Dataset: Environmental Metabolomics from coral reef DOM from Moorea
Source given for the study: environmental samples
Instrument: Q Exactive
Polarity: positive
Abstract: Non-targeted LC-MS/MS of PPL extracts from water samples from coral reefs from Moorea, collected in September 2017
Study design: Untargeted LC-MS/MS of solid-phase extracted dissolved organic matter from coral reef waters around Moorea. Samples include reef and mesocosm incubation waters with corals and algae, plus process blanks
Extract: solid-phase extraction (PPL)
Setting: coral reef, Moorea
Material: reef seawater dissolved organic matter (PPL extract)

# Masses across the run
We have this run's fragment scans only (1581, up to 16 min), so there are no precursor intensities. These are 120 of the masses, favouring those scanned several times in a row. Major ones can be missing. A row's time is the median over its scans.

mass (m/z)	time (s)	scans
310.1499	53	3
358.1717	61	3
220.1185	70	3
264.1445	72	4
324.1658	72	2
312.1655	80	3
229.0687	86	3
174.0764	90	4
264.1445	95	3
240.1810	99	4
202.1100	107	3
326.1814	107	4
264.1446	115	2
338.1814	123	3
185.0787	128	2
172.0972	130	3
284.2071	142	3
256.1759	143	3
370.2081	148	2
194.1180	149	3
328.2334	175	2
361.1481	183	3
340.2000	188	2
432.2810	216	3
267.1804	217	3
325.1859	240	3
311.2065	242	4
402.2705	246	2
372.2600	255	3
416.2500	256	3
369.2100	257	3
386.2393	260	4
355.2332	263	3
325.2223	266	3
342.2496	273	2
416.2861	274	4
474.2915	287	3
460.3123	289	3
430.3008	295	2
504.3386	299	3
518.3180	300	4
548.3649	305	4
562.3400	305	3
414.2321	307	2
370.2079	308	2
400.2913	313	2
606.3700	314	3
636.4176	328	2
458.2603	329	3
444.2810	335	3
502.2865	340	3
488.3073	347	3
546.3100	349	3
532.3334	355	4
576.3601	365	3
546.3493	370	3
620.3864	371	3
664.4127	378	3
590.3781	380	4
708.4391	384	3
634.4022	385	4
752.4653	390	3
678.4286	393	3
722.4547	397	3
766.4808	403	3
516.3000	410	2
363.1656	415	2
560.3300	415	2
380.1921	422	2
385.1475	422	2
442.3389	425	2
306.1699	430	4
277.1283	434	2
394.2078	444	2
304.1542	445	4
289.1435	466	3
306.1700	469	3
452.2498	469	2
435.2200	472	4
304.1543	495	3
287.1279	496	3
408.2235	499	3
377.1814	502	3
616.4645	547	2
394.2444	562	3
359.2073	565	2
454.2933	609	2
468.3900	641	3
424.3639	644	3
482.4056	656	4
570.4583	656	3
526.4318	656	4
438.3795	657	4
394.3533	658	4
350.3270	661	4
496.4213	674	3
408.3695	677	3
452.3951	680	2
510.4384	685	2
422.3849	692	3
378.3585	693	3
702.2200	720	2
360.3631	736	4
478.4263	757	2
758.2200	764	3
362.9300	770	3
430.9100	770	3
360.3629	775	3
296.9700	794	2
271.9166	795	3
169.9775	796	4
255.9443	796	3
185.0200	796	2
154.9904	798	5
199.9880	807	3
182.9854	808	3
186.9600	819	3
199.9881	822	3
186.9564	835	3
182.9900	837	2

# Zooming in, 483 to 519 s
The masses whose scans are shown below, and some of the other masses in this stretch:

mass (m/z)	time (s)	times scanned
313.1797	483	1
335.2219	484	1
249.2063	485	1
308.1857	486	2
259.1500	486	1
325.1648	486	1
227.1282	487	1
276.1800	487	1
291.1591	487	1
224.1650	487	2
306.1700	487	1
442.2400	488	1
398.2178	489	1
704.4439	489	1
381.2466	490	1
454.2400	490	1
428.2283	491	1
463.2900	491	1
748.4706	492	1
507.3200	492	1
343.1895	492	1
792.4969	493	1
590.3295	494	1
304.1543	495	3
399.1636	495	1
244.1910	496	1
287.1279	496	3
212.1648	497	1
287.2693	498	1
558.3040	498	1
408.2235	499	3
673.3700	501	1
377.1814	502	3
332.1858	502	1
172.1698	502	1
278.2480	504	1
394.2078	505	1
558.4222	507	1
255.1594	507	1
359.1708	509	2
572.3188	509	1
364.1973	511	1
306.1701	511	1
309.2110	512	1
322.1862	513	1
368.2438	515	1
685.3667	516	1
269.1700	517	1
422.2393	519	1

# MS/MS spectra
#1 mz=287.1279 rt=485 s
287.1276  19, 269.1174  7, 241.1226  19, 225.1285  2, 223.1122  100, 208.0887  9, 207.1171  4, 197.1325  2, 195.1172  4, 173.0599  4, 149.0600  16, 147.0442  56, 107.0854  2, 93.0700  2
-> Ion formula C17H19O4+; adduct and structure open. (p = 1.00).
Assigned peaks:
147.0442 = C9H7O2+
149.0600 = C9H9O2+
173.0599 = C11H9O2+
195.1172 = C15H15+
207.1171 = C16H15+
223.1122 = C16H15O+
241.1226 = C16H17O2+
269.1174 = C17H17O3+
287.1276 = C17H19O4+ (precursor)

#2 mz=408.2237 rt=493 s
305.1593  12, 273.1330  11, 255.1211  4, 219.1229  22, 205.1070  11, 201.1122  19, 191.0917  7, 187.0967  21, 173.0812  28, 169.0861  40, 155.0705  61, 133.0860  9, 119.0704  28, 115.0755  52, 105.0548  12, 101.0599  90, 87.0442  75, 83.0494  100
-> C18H34NO9+; most likely C18H30O9 as [M+NH4]+. No structure assigned. (p = 1.00).
Assigned peaks:
83.0494 = C5H7O+
87.0442 = C4H7O2+
101.0599 = C5H9O2+
105.0548 = C4H9O3+
115.0755 = C6H11O2+
119.0704 = C5H11O3+
155.0705 = C8H11O3+
169.0861 = C9H13O3+
173.0812 = C8H13O4+
187.0967 = C9H15O4+
191.0917 = C8H15O5+
201.1122 = C10H17O4+
205.1070 = C9H17O5+
219.1229 = C10H19O5+
273.1330 = C13H21O6+
305.1593 = C14H25O7+

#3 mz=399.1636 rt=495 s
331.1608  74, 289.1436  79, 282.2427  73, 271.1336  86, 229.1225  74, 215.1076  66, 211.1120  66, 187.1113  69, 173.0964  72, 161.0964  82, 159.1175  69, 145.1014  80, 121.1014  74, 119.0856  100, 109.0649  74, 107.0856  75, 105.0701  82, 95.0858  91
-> Tentative composition C17H28NaO9+. A better scan would help confirm this. (p = 0.82).
Assigned peaks:
95.0858 = C7H11+
105.0701 = C8H9+
107.0856 = C8H11+
109.0649 = C7H9O+
119.0856 = C9H11+
121.1014 = C9H13+
145.1014 = C11H13+
159.1175 = C12H15+
161.0964 = C11H13O+
173.0964 = C12H13O+
187.1113 = C13H15O+
211.1120 = C15H15O+
215.1076 = C14H15O2+
229.1225 = C15H17O2+

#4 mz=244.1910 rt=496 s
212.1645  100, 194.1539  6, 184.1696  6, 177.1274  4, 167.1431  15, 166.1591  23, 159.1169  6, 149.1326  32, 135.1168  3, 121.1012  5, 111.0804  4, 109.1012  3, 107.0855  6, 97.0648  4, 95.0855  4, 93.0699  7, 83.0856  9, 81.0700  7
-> C13H26NO3+; most likely C13H25NO3 as [M+H]+. No structure assigned. (p = 1.00).
Assigned peaks:
81.0700 = C6H9+
83.0856 = C6H11+
93.0699 = C7H9+
97.0648 = C6H9O+
107.0855 = C8H11+
111.0804 = C7H11O+
121.1012 = C9H13+
149.1326 = C11H17+
159.1169 = C12H15+
166.1591 = C11H20N+
167.1431 = C11H19O+
177.1274 = C12H17O+
184.1696 = C11H22NO+
194.1539 = C12H20NO+
212.1645 = C12H22NO2+

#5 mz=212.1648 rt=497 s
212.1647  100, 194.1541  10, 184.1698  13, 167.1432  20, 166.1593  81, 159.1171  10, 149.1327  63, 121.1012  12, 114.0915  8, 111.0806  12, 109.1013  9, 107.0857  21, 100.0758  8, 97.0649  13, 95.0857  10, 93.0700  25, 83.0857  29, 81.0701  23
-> Ion formula C12H22NO2+; adduct and structure open. (p = 1.00).
Assigned peaks:
81.0701 = C6H9+
83.0857 = C6H11+
93.0700 = C7H9+
95.0857 = C7H11+
97.0649 = C6H9O+
100.0758 = C5H10NO+
107.0857 = C8H11+
109.1013 = C8H13+
111.0806 = C7H11O+
114.0915 = C6H12NO+
121.1012 = C9H13+
149.1327 = C11H17+
159.1171 = C12H15+
166.1593 = C11H20N+
167.1432 = C11H19O+
184.1698 = C11H22NO+
194.1541 = C12H20NO+
212.1647 = C12H22NO2+ (precursor)

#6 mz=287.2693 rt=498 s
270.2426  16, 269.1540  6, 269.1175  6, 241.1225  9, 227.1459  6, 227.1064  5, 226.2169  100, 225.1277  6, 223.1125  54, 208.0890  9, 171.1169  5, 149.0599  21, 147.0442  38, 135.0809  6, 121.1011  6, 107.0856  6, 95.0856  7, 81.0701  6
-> C16H35N2O2+; most likely C16H34N2O2 as [M+H]+. No structure assigned. (p = 0.84).
Possible structures for C16H34N2O2 [M+H]+ (probability):
N-[2-(2-hydroxyethylamino)ethyl]dodecanamide, CCCCCCCCCCCC(=O)NCCNCCO: 13%
not listed: 87%
Assigned peaks:
81.0701 = C6H9+
95.0856 = C7H11+
107.0856 = C8H11+
121.1011 = C9H13+
135.0809 = C9H11O+
226.2169 = C14H28NO+
270.2426 = C16H32NO2+

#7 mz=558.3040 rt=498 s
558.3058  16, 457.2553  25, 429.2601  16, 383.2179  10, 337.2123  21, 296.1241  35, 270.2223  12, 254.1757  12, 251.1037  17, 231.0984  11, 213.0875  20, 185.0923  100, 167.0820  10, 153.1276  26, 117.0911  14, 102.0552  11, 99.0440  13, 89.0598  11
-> Tentative composition C26H44N3O10+. (p = 0.66).
Assigned peaks:
89.0598 = C4H9O2+
99.0440 = C5H7O2+
102.0552 = C4H8NO2+
117.0911 = C6H13O2+
153.1276 = C10H17O+
167.0820 = C8H11N2O2+
185.0923 = C8H13N2O3+
213.0875 = C9H13N2O4+
231.0984 = C9H15N2O5+
251.1037 = C12H15N2O4+
254.1757 = C14H24NO3+
270.2223 = C19H28N+
296.1241 = C13H18N3O5+
337.2123 = C18H29N2O4+
383.2179 = C19H31N2O6+
429.2601 = C21H37N2O7+
457.2553 = C22H37N2O8+
558.3058 = C26H44N3O10+ (precursor)

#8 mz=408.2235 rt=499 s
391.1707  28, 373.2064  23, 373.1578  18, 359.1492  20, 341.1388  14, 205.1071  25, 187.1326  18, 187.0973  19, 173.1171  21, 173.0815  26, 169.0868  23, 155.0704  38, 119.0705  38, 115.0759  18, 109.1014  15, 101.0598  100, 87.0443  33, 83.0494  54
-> C18H34NO9+; most likely C18H30O9 as [M+NH4]+. No structure assigned. (p = 0.96). Likely class: Carboxylic acids and derivatives.
Assigned peaks:
83.0494 = C5H7O+
87.0443 = C4H7O2+
101.0598 = C5H9O2+
109.1014 = C8H13+
115.0759 = C6H11O2+
119.0705 = C5H11O3+
155.0704 = C8H11O3+
169.0868 = C9H13O3+
173.0815 = C8H13O4+
173.1171 = C9H17O3+
187.0973 = C9H15O4+
187.1326 = C10H19O3+
205.1071 = C9H17O5+

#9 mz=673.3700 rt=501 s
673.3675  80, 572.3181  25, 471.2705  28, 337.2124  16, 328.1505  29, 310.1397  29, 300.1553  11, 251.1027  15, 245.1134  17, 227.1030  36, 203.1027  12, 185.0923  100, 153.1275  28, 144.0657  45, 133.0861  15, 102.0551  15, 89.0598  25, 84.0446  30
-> By mass alone: 153.1275 C10H17O+, 144.0657 C6H10NO3+, 102.0551 C4H8NO2+, 89.0598 C4H9O2+, 84.0446 C4H6NO+.

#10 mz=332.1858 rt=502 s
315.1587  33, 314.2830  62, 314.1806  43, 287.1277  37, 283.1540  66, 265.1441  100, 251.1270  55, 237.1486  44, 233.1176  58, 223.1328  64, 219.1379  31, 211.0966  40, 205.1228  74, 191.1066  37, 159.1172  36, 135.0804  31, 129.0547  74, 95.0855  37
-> Tentative composition C19H26NO4+. (p = 0.81).
Assigned peaks:
95.0855 = C7H11+
129.0547 = C6H9O3+
135.0804 = C9H11O+
159.1172 = C12H15+
191.1066 = C12H15O2+
205.1228 = C13H17O2+
211.0966 = C11H15O4+
219.1379 = C14H19O2+
223.1328 = C13H19O3+
233.1176 = C14H17O3+
237.1486 = C14H21O3+
265.1441 = C15H21O4+
287.1277 = C17H19O4+
315.1587 = C19H23O4+

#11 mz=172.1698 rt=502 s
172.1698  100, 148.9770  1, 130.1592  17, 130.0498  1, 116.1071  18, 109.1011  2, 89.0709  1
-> C10H22NO+; most likely C10H21NO as [M+H]+. No structure assigned. (p = 0.98). Likely class: Carboxylic acids and derivatives.
Possible structures for C10H21NO [M+H]+ (probability):
N,N-Dibutylacetamide, CCCCN(CCCC)C(C)=O: 17%
not listed: 83%
Assigned peaks:
109.1011 = C8H13+
116.1071 = C6H14NO+
130.1592 = C8H20N+
172.1698 = C10H22NO+ (precursor)

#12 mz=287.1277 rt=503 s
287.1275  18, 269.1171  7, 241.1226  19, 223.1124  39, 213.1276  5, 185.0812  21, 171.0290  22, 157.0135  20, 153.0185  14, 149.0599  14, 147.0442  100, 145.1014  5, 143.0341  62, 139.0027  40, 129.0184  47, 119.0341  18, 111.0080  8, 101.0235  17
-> Ion formula C17H19O4+; adduct and structure open. (p = 1.00).
Assigned peaks:
101.0235 = C4H5O3+
111.0080 = C5H3O3+
119.0341 = C4H7O4+
129.0184 = C5H5O4+
143.0341 = C6H7O4+
145.1014 = C11H13+
147.0442 = C9H7O2+
149.0599 = C9H9O2+
153.0185 = C7H5O4+
185.0812 = C9H13O4+
213.1276 = C15H17O+
223.1124 = C16H15O+
241.1226 = C16H17O2+
269.1171 = C17H17O3+
287.1275 = C17H19O4+ (precursor)

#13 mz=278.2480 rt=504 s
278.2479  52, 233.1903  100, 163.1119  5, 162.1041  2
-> Ion formula C18H32NO+; adduct and structure open. (p = 1.00).
Assigned peaks:
163.1119 = C11H15O+
233.1903 = C16H25O+
278.2479 = C18H32NO+ (precursor)

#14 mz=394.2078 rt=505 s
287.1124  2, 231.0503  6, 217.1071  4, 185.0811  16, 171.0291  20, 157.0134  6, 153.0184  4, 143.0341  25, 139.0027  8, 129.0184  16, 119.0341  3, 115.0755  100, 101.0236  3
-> C17H32NO9+; most likely C17H28O9 as [M+NH4]+. No structure assigned. (p = 0.96). Likely class: Carboxylic acids and derivatives.
Assigned peaks:
115.0755 = C6H11O2+
129.0184 = C5H5O4+
143.0341 = C6H7O4+
157.0134 = C6H5O5+
171.0291 = C7H7O5+
185.0811 = C9H13O4+
217.1071 = C10H17O5+

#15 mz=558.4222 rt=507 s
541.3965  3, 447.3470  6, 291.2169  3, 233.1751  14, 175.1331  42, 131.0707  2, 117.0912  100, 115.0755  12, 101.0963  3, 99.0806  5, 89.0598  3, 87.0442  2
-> [M+NH4]+ of C27H56O10; best candidate, uncertain: PPG (9), CC(O)COC(C)COC(C)COC(C)COC(C)COC(C)COC(C)COC(C)COC(C)CO. (p = 0.67). Likely class: Organooxygen compounds.
Possible structures for C27H56O10 [M+NH4]+ (probability):
PPG (9), CC(O)COC(C)COC(C)COC(C)COC(C)COC(C)COC(C)COC(C)COC(C)CO: 67%
not listed: 33%
Assigned peaks:
99.0806 = C6H11O+
115.0755 = C6H11O2+
117.0912 = C6H13O2+
175.1331 = C9H19O3+
233.1751 = C12H25O4+

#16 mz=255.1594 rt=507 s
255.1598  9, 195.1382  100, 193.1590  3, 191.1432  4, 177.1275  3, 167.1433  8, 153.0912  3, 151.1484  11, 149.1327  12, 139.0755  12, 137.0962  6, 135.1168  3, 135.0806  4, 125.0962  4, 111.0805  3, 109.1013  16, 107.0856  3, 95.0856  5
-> Ion formula C14H23O4+; adduct and structure open. (p = 0.99).
Assigned peaks:
95.0856 = C7H11+
109.1013 = C8H13+
125.0962 = C8H13O+
135.0806 = C9H11O+
137.0962 = C9H13O+
139.0755 = C8H11O2+
149.1327 = C11H17+
151.1484 = C11H19+
167.1433 = C11H19O+
191.1432 = C13H19O+
195.1382 = C12H19O2+
255.1598 = C14H23O4+ (precursor)

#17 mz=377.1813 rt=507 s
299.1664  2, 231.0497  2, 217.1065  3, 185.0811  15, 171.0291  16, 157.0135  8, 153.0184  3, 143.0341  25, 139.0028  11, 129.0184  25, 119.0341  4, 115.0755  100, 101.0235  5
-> Comes out with scan 14, and the two masses fit one molecule, C17H28O9, as [M+NH4]+ there and [M+H]+ here. [M+H]+ of C17H28O9; a weak lead is CCCCOC(=O)CC(O)(CC(=O)OCCCC)C(=O)OCC(=O)OC or something close to it. (p = 0.52). Likely class: Carboxylic acids and derivatives.
Assigned peaks:
101.0235 = C4H5O3+
115.0755 = C6H11O2+
129.0184 = C5H5O4+
143.0341 = C6H7O4+
157.0135 = C6H5O5+
171.0291 = C7H7O5+
185.0811 = C9H13O4+

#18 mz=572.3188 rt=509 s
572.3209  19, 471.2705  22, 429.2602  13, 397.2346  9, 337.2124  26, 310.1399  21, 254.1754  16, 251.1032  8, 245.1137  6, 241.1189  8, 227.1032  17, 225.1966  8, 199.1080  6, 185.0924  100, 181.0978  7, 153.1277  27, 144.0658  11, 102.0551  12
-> Candidate ion formulas, none certain: C27H46N3O10+ 0.78. If right, neutral C27H45N3O10, [M+H]+. Assuming C27H46N3O10+: assigned product ions: 471.2705 C23H39N2O8+, 429.2602 C21H37N2O7+, 397.2346 C20H33N2O6+, 337.2124 C18H29N2O4+, 310.1399 C14H20N3O5+, 254.1754 C14H24NO3+, 251.1032 C12H15N2O4+, 245.1137 C10H17N2O5+, 241.1189 C11H17N2O4+, 227.1032 C10H15N2O4+, 225.1966 C13H25N2O+, 199.1080 C9H15N2O3+, 185.0924 C8H13N2O3+, 181.0978 C9H13N2O2+, 153.1277 C10H17O+, 144.0658 C6H10NO3+, 102.0551 C4H8NO2+.

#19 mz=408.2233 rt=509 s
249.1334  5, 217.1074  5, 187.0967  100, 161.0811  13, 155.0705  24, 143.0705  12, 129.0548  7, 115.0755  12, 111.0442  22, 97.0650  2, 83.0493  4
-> C18H34NO9+; most likely C18H30O9 as [M+NH4]+. No structure assigned. (p = 0.99). Likely class: Carboxylic acids and derivatives.
Possible structures for C18H30O9 [M+NH4]+ (probability):
COC(=O)CCCCC(=O)OCCOCCOC(=O)CCCCC(=O)OC (in silico): 16%
CCCC(C(=O)OC)C(=O)OCCOCCOC(=O)C(CCC)C(=O)OC: 5%
COC(=O)C(C(=O)OCCOCCOC(=O)C(C(=O)OC)C(C)C)C(C)C: 5%
not listed: 74%
Assigned peaks:
111.0442 = C6H7O2+
115.0755 = C6H11O2+
129.0548 = C6H9O3+
143.0705 = C7H11O3+
155.0705 = C8H11O3+
161.0811 = C7H13O4+
187.0967 = C9H15O4+
217.1074 = C10H17O5+
249.1334 = C11H21O6+

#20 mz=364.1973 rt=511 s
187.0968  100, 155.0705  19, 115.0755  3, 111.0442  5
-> C16H30NO8+; most likely C16H26O8 as [M+NH4]+. No structure assigned. (p = 0.92).
Possible structures for C16H26O8 [M+NH4]+ (probability):
COC(=O)CCCCC(=O)OCCOC(=O)CCCCC(=O)OC (in silico): 13%
COC(=O)CCCCC(=O)COCOC(=O)CCCCC(=O)OC: 5%
not listed: 82%
Assigned peaks:
111.0442 = C6H7O2+
155.0705 = C8H11O3+
187.0968 = C9H15O4+

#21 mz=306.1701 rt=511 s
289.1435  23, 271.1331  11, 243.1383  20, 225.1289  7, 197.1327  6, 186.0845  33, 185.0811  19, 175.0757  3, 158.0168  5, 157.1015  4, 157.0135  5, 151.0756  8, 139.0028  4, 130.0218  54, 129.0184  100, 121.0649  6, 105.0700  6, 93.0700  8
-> C17H24NO4+; most likely C17H20O4 as [M+NH4]+. No structure assigned. A better scan would help confirm this. (p = 0.79).
Assigned peaks:
93.0700 = C7H9+
105.0700 = C8H9+
121.0649 = C8H9O+
129.0184 = C5H5O4+
151.0756 = C9H11O2+
185.0811 = C9H13O4+
197.1327 = C15H17+
243.1383 = C16H19O2+
271.1331 = C17H19O3+
289.1435 = C17H21O4+

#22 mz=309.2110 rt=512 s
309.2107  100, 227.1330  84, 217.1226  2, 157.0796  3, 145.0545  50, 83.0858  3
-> Tentative composition C16H29N4S+. (p = 0.68).
Possible structures for C16H28N4S [M+H]+ (probability):
CN(C)c1nsc(N(C2CCCCC2)C2CCCCC2)n1 (in silico): 14%
not listed: 86%
Assigned peaks:
145.0545 = C4H9N4S+
227.1330 = C10H19N4S+
309.2107 = C16H29N4S+ (precursor)

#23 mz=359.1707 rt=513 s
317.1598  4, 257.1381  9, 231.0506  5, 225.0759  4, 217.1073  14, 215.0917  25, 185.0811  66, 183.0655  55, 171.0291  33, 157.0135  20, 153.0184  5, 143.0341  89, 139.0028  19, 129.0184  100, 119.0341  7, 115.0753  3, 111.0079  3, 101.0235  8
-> C17H27O8+; most likely C17H26O8 as [M+H]+. No structure assigned. (p = 0.85).
Assigned peaks:
101.0235 = C4H5O3+
119.0341 = C4H7O4+
129.0184 = C5H5O4+
143.0341 = C6H7O4+
153.0184 = C7H5O4+
157.0135 = C6H5O5+
171.0291 = C7H7O5+
183.0655 = C9H11O4+
185.0811 = C9H13O4+
215.0917 = C10H15O5+
217.1073 = C10H17O5+
231.0506 = C9H11O7+
257.1381 = C13H21O5+
317.1598 = C15H25O7+

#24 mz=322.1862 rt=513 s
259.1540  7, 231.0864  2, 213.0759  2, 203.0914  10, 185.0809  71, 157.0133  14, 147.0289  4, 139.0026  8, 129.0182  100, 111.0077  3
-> [M+NH4]+ of C14H24O7; a weak lead is 1,3-Dibutyl citrate, CCCCOC(=O)CC(O)(CC(=O)OCCCC)C(=O)O or something close to it. (p = 0.51). Likely class: Carboxylic acids and derivatives.
Possible structures for C14H24O7 [M+NH4]+ (probability):
1,3-Dibutyl citrate, CCCCOC(=O)CC(O)(CC(=O)OCCCC)C(=O)O: 28%
5-butoxy-3-butoxycarbonyl-3-hydroxy-5-oxopentanoic acid, CCCCOC(=O)CC(O)(CC(=O)O)C(=O)OCCCC: 9%
not listed: 63%
Assigned peaks:
129.0182 = C5H5O4+
157.0133 = C6H5O5+
203.0914 = C9H15O5+
259.1540 = C13H23O5+

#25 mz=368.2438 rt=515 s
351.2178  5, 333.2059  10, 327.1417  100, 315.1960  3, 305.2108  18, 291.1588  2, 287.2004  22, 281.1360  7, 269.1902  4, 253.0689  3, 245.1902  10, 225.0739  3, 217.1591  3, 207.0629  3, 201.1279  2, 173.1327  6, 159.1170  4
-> C20H34NO5+; most likely C20H30O5 as [M+NH4]+. No structure assigned. Much of the strong signal is not assigned to this ion.

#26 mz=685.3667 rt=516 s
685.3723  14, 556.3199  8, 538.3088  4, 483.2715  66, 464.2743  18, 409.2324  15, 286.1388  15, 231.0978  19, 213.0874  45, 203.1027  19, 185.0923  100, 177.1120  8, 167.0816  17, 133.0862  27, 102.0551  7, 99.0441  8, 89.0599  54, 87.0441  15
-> By mass alone: 167.0816 C8H11N2O2+, 102.0551 C4H8NO2+, 99.0441 C5H7O2+, 89.0599 C4H9O2+, 87.0441 C4H7O2+.

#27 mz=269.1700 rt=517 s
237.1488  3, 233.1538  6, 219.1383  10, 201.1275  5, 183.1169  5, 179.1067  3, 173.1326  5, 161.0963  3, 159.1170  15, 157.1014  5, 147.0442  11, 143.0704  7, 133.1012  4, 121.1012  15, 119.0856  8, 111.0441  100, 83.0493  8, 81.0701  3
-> By mass alone: 121.1012 C9H13+, 119.0856 C9H11+, 83.0493 C5H7O+.

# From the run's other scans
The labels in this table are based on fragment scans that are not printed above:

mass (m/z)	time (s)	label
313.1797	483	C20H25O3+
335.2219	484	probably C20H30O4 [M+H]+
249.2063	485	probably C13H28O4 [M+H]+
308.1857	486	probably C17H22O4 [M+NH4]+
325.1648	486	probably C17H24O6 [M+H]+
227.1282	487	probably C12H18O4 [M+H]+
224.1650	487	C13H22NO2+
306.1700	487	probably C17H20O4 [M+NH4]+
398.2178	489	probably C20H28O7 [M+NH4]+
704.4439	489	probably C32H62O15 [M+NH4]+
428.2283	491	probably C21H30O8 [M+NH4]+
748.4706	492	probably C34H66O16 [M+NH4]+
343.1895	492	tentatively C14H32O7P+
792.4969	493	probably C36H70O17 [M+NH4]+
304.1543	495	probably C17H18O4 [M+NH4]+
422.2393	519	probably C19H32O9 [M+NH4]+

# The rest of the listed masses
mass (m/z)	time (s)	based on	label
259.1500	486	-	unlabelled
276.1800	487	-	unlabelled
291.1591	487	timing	probably [M+H]+ of the molecule that gives 308.1857 (C17H22O4)
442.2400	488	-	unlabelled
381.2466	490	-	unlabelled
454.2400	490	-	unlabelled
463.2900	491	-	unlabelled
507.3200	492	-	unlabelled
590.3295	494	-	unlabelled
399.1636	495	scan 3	tentatively C17H28NaO9+
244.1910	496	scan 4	probably C13H25NO3 [M+H]+
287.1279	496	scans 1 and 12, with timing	probably [M+H]+ of the molecule that gives 304.1543 (C17H18O4)
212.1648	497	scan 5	C12H22NO2+
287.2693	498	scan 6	probably C16H34N2O2 [M+H]+
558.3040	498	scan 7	tentatively C26H44N3O10+
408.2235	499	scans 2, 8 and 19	probably C18H30O9 [M+NH4]+
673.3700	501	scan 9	unlabelled
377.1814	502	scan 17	tentatively CCCCOC(=O)CC(O)(CC(=O)OCCCC)C(=O)OCC(=O)OC or an isomer, C17H28O9 [M+H]+
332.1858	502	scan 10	tentatively C19H26NO4+
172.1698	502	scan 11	probably C10H21NO [M+H]+
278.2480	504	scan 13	C18H32NO+
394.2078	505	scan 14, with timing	probably [M+NH4]+ of the molecule that gives 377.1814 (tentatively CCCCOC(=O)CC(O)(CC(=O)OCCCC)C(=O)OCC(=O)OC or an isomer)
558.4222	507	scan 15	tentatively PPG (9), C27H56O10 [M+NH4]+, usually a lab contaminant
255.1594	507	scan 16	C14H23O4+
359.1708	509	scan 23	probably C17H26O8 [M+H]+
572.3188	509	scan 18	unlabelled
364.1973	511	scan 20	probably C16H26O8 [M+NH4]+
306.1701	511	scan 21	probably C17H20O4 [M+NH4]+
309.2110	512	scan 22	tentatively C16H29N4S+
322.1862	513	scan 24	tentatively 1,3-Dibutyl citrate or an isomer, C14H24O7 [M+NH4]+, usually a lab contaminant
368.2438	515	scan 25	probably C20H30O5 [M+NH4]+ (the spectrum may be mixed)
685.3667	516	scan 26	unlabelled
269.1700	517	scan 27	unlabelled

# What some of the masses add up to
- At 486 s, 2 masses probably come from one molecule, C17H22O4: 308.1857 [M+NH4]+ and 291.1591 [M+H]+.
- At 495 s, 2 masses probably come from one molecule, C17H18O4: 304.1543 [M+NH4]+ and 287.1279 [M+H]+.
- At 502 s, 2 masses probably come from one molecule, tentatively CCCCOC(=O)CC(O)(CC(=O)OCCCC)C(=O)OCC(=O)OC or an isomer (C17H28O9): 377.1814 [M+H]+ and 394.2078 [M+NH4]+.